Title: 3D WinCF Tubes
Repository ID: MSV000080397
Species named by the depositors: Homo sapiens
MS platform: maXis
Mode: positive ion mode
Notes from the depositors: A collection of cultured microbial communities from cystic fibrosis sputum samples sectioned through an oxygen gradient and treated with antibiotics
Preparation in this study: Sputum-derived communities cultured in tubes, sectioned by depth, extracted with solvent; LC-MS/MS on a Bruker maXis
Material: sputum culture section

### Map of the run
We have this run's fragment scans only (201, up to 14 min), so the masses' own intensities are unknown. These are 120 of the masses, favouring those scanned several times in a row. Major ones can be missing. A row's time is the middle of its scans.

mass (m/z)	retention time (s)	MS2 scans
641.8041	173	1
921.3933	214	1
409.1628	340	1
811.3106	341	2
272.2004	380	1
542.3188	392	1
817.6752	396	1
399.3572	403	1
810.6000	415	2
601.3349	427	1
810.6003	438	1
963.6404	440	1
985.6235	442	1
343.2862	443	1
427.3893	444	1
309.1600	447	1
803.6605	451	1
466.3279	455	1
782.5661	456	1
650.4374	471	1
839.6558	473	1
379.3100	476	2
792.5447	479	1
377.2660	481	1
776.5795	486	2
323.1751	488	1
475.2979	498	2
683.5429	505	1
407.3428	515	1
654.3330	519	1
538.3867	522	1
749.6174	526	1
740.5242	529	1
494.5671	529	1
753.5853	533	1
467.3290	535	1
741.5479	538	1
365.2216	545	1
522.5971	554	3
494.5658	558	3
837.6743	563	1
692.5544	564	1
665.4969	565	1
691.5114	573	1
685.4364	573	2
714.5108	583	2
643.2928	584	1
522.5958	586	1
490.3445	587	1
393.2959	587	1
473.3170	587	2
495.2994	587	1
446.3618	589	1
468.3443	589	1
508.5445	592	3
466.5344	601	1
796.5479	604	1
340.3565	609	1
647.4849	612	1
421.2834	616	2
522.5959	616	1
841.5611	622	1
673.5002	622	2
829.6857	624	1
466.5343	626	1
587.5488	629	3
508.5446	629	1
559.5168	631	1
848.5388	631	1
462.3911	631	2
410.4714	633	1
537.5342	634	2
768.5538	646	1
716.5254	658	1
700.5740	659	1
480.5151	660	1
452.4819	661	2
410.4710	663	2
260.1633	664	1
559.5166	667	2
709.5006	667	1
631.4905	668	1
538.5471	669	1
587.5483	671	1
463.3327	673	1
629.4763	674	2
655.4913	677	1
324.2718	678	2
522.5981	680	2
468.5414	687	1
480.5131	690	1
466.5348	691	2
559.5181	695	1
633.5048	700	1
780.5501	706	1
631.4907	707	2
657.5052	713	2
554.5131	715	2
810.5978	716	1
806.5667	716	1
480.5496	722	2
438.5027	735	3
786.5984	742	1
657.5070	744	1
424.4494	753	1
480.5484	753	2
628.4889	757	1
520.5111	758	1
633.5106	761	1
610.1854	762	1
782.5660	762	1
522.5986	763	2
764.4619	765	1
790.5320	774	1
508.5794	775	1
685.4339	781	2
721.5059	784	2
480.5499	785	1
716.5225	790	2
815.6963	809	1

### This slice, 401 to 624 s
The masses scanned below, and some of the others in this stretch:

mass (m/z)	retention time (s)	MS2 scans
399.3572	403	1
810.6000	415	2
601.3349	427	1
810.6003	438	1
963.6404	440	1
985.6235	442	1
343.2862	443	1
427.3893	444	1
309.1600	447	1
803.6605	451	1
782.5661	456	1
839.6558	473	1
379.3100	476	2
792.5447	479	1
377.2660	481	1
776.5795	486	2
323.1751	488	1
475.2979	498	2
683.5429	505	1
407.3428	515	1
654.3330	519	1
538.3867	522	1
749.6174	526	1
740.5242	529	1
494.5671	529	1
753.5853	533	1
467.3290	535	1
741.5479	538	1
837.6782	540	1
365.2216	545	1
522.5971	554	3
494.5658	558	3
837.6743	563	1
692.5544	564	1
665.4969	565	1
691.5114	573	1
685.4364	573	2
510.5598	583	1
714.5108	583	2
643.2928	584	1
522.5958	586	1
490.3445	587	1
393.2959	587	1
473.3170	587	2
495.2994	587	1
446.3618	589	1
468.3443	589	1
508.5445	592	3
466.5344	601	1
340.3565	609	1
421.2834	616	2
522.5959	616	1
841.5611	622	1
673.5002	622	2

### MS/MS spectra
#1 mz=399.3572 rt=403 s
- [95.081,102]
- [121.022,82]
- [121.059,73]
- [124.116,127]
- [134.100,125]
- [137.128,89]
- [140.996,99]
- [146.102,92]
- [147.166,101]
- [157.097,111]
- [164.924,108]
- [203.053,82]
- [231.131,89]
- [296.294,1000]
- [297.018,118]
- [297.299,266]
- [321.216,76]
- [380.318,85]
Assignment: Likely formula C23H46N2O3 ([M+H]+, ion C23H47N2O3+).
Possible structures for C23H46N2O3 [M+H]+ (probability):
- 0.50 pendecamaine, CCCCCCCCCCCCCCCC(=O)NCCC[N+](C)(C)CC(=O)[O-]
- 0.50 none of these
Peaks:
- 296.294 C19H38NO+
- 157.097 C7H13N2O2+
- 121.059 C3H9N2O3+

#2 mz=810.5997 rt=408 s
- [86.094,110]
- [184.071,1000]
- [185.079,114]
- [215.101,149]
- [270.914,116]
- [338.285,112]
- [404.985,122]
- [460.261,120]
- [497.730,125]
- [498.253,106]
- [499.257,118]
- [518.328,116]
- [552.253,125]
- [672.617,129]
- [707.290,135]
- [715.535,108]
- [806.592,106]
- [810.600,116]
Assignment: Fragments are those of a phosphatidylcholine. Mass fits PC 38:4, C46H84NO8P, as [M+H]+.
Peaks:
- 810.600 C46H85NO8P+ precursor
- 338.285 C24H36N+
- 185.079 C9H13O4+

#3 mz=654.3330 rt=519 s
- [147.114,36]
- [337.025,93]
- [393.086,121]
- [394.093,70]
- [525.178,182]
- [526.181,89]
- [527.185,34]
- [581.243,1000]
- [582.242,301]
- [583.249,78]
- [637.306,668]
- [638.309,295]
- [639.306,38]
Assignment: Best ion formula, uncertain: C33H54NO8P2+. This spectrum alone may not be enough to confirm it.
Possible structures for C33H50O8P2 [M+NH4]+ (probability):
- 0.25 CC(C)(C)c1ccc(OP2(=O)OCC3(CO2)COP(=O)(Oc2ccc(C(C)(C)C)cc2C(C)(C)C)OC3)c(C(C)(C)C)c1
- 0.75 none of these
Peaks:
- 637.306 C33H51O8P2+ (NH3 lost)
- 581.243 C29H43O8P2+ (C4H11N lost)
- 525.178 C25H35O8P2+
- 393.086 C15H23O8P2+

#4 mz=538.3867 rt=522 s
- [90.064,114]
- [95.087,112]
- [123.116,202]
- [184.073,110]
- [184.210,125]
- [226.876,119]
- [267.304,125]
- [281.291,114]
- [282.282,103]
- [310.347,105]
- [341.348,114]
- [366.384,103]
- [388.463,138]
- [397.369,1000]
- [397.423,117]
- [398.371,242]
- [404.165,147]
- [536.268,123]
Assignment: Composition C27H57NO7P+; not identified further.
Peaks:
- 397.369 C25H49O3+
- 310.347 C21H44N+
- 267.304 C19H39+
- 123.116 C9H15+

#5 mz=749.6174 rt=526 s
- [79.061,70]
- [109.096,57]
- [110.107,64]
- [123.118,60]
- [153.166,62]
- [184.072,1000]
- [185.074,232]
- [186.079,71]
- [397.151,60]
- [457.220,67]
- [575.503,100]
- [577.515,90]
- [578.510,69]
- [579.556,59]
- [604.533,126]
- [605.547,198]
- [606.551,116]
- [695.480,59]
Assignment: Likely the lipid PC O-33:1 (C41H82NO7P, [M+NH4]+).
Peaks:
- 606.551 C35H77NO4P+
- 123.118 C9H15+

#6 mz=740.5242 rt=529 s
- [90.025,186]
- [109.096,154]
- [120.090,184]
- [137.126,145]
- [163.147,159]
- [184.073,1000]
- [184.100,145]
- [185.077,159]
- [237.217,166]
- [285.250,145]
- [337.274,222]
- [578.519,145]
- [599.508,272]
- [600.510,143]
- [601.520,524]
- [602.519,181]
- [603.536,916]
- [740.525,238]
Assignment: Best ion formula, uncertain: C41H75NO8P+.
Peaks:
- 740.525 C41H75NO8P+ precursor
- 603.536 C39H71O4+
- 601.520 C39H69O4+
- 600.510 C35H71NO4P+
- 337.274 C21H37O3+
- 163.147 C12H19+

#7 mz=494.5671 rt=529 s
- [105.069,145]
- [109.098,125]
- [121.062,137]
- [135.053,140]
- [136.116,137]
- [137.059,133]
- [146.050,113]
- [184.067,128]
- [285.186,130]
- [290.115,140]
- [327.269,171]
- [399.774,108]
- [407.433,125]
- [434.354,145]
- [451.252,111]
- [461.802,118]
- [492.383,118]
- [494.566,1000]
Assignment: Best ion formula, uncertain: C34H72N+. This scan alone may not settle the call. Much of the strong signal is not assigned to this ion.

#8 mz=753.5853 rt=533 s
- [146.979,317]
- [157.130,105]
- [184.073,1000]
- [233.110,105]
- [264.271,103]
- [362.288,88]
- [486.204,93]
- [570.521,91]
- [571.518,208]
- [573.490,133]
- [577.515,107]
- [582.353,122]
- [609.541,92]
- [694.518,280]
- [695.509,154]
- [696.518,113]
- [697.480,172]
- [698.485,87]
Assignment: Best ion formula, uncertain: C43H82N2O6P+. This scan alone may not settle the call.
Peaks:
- 695.509 C39H72N2O6P+ (C4H10 lost)
- 694.518 C40H73NO6P+ (C3H9N lost)
- 570.521 C38H68NO2+

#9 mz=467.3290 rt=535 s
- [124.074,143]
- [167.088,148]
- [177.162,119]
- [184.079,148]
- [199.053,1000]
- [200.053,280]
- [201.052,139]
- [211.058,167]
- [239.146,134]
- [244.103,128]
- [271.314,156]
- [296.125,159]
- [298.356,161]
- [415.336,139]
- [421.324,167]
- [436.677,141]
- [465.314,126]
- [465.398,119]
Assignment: Neutral losses: CH2O2 to 421.324. Tentative formulas, best first: C26H47N2O3S+ 0.62. The first would be C26H46N2O3S as [M+H]+. If C26H47N2O3S+: peaks explained: 421.324 C25H45N2OS+, 239.146 C14H23OS+, 211.058 C14H11S+, 200.053 C12H10NS+, 177.162 C13H21+, 167.088 C10H15S+, 124.074 C7H10NO+.

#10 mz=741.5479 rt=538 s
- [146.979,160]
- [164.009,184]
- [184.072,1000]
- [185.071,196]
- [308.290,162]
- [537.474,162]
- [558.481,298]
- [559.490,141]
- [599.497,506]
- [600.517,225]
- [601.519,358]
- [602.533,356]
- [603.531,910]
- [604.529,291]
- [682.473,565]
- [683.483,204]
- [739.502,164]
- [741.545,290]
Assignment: Best ion formula, uncertain: C39H79N2NaO7P+. This scan alone may not settle the call.
Peaks:
- 741.545 C39H79N2NaO7P+ precursor
- 682.473 C36H70NNaO7P+ (C3H9N lost)
- 308.290 C18H39NNaO+

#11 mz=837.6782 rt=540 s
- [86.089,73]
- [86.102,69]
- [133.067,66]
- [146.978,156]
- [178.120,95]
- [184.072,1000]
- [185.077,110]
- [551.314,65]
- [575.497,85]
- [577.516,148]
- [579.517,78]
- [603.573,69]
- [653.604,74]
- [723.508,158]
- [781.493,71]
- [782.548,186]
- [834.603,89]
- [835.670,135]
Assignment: Tentatively the lipid SM 44:4;O2 (C49H93N2O6P, [M+H]+). This scan alone may not settle the call.
Peaks:
- 579.517 C32H72N2O4P+

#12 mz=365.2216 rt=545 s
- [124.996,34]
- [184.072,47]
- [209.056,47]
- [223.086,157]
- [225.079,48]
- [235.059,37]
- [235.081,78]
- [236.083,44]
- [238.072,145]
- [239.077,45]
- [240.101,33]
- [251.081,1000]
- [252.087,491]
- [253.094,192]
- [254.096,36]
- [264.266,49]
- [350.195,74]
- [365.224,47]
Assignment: Tentatively 1-(methylamino)-4-(octylamino)anthracene-9,10-dione, CCCCCCCCNc1ccc(NC)c2c1C(=O)c1ccccc1C2=O or a related isomer (C23H28N2O2, [M+H]+).
Possible structures for C23H28N2O2 [M+H]+ (probability):
- 0.35 1-(methylamino)-4-(octylamino)anthracene-9,10-dione, CCCCCCCCNc1ccc(NC)c2c1C(=O)c1ccccc1C2=O
- 0.20 1-(2-ethylhexylamino)-4-(methylamino)anthracene-9,10-dione, CCCCC(CC)CNc1ccc(NC)c2c1C(=O)c1ccccc1C2=O
- 0.45 none of these
Peaks:
- 365.224 C23H29N2O2+ precursor
- 251.081 C15H11N2O2+
- 223.086 C14H11N2O+

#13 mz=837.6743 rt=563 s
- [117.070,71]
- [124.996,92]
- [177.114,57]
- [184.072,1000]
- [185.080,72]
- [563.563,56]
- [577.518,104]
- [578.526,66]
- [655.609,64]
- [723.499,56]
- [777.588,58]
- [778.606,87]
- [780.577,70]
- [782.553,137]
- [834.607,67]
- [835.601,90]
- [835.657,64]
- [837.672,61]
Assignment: Best ion formula, uncertain: C47H95N2NaO6P+. This spectrum alone may not be enough to confirm it.
Peaks:
- 837.672 C47H95N2NaO6P+ precursor
- 778.606 C44H86NNaO6P+ (C3H9N lost)
- 578.526 C33H73NO4P+
- 124.996 C2H2N2NaO3+
- 117.070 C9H9+

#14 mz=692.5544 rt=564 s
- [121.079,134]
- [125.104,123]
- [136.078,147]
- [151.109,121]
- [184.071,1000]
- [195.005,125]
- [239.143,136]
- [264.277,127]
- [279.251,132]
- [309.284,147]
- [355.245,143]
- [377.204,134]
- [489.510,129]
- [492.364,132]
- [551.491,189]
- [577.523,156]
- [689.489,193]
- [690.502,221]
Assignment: ether phosphatidylcholine; PC O-30:0; C38H78NO7P; [M+H]+.
Peaks:
- 239.143 C17H19O+
- 195.005 C5H8O6P+

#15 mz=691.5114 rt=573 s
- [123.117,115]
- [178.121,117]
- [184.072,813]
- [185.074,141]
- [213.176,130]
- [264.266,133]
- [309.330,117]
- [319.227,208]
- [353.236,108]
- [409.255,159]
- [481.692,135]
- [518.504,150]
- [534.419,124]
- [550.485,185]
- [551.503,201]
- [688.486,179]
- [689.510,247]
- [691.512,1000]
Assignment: Low-mass fragments fit 123.117 C9H15+.

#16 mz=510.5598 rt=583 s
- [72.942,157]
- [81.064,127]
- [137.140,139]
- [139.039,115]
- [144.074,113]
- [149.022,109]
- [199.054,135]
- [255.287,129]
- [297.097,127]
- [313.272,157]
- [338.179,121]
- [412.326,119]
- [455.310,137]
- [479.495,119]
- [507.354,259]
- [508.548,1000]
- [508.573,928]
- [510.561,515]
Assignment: Best ion formula, uncertain: C34H72NO+. Much of the strong signal is not assigned to this ion.

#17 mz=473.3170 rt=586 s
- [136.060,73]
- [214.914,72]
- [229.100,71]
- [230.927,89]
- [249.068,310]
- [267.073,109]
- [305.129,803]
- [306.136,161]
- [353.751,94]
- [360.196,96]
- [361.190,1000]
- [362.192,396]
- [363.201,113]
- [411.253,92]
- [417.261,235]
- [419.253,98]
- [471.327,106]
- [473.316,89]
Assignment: Likely formula C29H45O3P ([M+H]+, ion C29H46O3P+).
Possible structures for C29H45O3P [M+H]+ (probability):
- 0.25 CC(C)(C)c1ccc(OP(C)(=O)Oc2ccc(C(C)(C)C)cc2C(C)(C)C)c(C(C)(C)C)c1
- 0.14 bis(2,4-ditert-butylphenyl) methyl phosphite, COP(Oc1ccc(C(C)(C)C)cc1C(C)(C)C)Oc1ccc(C(C)(C)C)cc1C(C)(C)C
- 0.11 Cc1cc(C(C)(C)C)c(OP(O)Oc2ccc(C(C)(C)C)cc2C(C)(C)C)c(C(C)(C)C)c1
- 0.50 none of these
Peaks:
- 473.316 C29H46O3P+ precursor
- 361.190 C21H30O3P+
- 305.129 C17H22O3P+

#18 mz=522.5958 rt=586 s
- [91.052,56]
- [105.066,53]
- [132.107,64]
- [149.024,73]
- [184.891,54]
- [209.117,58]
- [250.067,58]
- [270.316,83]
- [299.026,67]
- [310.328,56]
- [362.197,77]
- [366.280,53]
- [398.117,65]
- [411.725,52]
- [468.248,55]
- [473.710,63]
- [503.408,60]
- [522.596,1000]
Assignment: Best ion formula, uncertain: C36H76N+.

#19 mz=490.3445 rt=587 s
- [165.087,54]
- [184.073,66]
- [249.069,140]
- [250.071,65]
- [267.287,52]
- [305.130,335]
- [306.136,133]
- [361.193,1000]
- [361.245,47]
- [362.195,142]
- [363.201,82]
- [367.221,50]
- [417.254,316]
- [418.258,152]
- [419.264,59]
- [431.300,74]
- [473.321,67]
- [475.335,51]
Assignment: Elutes with scan 17, and the two masses fit one molecule, C29H45O3P, as [M+H]+ there and [M+NH4]+ here. Going by this scan only: Best ion formula, uncertain: C31H44N3O2+. This scan alone may not settle the call.

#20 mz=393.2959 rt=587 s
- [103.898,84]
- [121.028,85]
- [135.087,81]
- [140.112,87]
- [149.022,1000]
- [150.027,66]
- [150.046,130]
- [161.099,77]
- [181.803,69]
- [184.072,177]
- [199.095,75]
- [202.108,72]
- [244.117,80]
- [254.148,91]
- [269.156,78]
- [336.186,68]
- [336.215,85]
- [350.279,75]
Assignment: Best ion formula, uncertain: C22H42NaO4+. This scan alone may not settle the call.

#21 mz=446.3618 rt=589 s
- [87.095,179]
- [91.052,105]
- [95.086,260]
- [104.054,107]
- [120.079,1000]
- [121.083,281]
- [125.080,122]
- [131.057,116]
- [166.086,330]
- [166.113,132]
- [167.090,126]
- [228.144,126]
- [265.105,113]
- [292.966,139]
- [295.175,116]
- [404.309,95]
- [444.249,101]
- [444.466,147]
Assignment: Likely formula C28H47NO3 ([M+H]+, ion C28H48NO3+).

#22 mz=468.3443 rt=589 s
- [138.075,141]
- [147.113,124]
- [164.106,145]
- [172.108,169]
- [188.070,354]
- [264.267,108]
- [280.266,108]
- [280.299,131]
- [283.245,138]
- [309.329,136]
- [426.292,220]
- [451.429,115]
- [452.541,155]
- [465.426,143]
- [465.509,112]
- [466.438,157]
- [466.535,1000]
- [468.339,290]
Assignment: Comes out with scan 21, and together they fit one molecule, C28H47NO3, as [M+H]+ there and [M+Na]+ here. So this ion is probably C28H47NNaO3+.

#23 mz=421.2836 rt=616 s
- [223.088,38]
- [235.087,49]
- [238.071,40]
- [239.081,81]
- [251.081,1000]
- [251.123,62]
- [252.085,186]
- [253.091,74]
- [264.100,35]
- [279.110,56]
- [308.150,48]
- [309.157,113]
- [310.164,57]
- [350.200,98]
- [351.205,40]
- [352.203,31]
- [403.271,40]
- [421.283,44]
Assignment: Likely formula C27H36N2O2 ([M+H]+, ion C27H37N2O2+).
Possible structures for C27H36N2O2 [M+H]+ (probability):
- 0.12 CCCCCCCCNc1ccc(NCCCCC)c2c1C(=O)c1ccccc1C2=O (in silico)
- 0.09 1-(2-ethylhexylamino)-4-(pentylamino)anthracene-9,10-dione, CCCCCNc1ccc(NCC(CC)CCCC)c2c1C(=O)c1ccccc1C2=O
- 0.79 none of these
Peaks:
- 421.283 C27H37N2O2+ precursor
- 309.157 C19H21N2O2+
- 279.110 C17H15N2O2+
- 251.081 C15H11N2O2+
- 239.081 C14H11N2O2+
- 235.087 C15H11N2O+

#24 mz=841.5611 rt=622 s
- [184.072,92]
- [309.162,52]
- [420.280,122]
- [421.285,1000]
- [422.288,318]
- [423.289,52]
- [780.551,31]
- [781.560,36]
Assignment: Composition C54H73N4O4+; not identified further.
Peaks:
- 309.162 C24H21+

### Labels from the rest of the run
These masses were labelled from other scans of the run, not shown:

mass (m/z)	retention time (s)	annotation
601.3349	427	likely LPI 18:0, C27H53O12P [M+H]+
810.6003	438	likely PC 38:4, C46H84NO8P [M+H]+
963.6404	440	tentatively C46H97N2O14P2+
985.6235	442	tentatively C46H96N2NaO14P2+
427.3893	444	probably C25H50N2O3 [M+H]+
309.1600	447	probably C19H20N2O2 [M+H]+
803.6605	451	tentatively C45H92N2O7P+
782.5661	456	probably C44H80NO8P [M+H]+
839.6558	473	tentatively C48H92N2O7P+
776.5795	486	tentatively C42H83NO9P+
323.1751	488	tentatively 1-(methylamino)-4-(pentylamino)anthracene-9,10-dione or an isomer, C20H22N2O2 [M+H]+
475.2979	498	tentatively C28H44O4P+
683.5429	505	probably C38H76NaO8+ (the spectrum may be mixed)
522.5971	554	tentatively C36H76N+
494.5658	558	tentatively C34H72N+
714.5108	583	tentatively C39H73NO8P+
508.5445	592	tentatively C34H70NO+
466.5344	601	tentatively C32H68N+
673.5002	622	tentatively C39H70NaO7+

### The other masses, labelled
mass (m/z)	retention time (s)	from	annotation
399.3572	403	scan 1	probably C23H46N2O3 [M+H]+
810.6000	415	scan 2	PC 38:4, C46H84NO8P [M+H]+
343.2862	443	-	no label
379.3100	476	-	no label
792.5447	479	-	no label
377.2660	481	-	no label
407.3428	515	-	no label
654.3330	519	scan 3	tentatively C33H54NO8P2+
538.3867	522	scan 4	C27H57NO7P+
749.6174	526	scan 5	likely PC O-33:1, C41H82NO7P [M+NH4]+
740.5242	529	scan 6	tentatively C41H75NO8P+
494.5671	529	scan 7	tentatively C34H72N+ (the spectrum may be mixed)
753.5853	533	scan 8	tentatively C43H82N2O6P+
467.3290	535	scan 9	no label
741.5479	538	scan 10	tentatively C39H79N2NaO7P+
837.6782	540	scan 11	tentatively SM 44:4;O2, C49H93N2O6P [M+H]+
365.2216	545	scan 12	tentatively 1-(methylamino)-4-(octylamino)anthracene-9,10-dione or an isomer, C23H28N2O2 [M+H]+, usually a lab contaminant
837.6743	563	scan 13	tentatively C47H95N2NaO6P+
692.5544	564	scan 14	PC O-30:0, C38H78NO7P [M+H]+
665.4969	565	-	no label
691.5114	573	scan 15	no label
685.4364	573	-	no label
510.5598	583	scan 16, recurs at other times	tentatively C34H72NO+ (the spectrum may be mixed) (perhaps background, or a peak's tail)
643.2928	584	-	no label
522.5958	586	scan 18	tentatively C36H76N+
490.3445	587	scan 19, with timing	tentatively C31H44N3O2+, though it may just be [M+NH4]+ of the molecule that gives 473.3170 (C29H45O3P)
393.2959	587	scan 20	tentatively C22H42NaO4+
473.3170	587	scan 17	probably C29H45O3P [M+H]+
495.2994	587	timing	probably [M+Na]+ of the molecule that gives 473.3170 (C29H45O3P)
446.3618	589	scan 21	probably C28H47NO3 [M+H]+
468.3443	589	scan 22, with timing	probably [M+Na]+ of the molecule that gives 446.3618 (C28H47NO3)
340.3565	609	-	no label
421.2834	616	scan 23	probably C27H36N2O2 [M+H]+
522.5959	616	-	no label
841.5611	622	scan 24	C54H73N4O4+

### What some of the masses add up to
- At 587 s, 2 masses probably come from one molecule, C29H45O3P: 473.3170 [M+H]+ and 495.2994 [M+Na]+.
- At 589 s, 2 masses probably come from one molecule, C28H47NO3: 446.3618 [M+H]+ and 468.3443 [M+Na]+.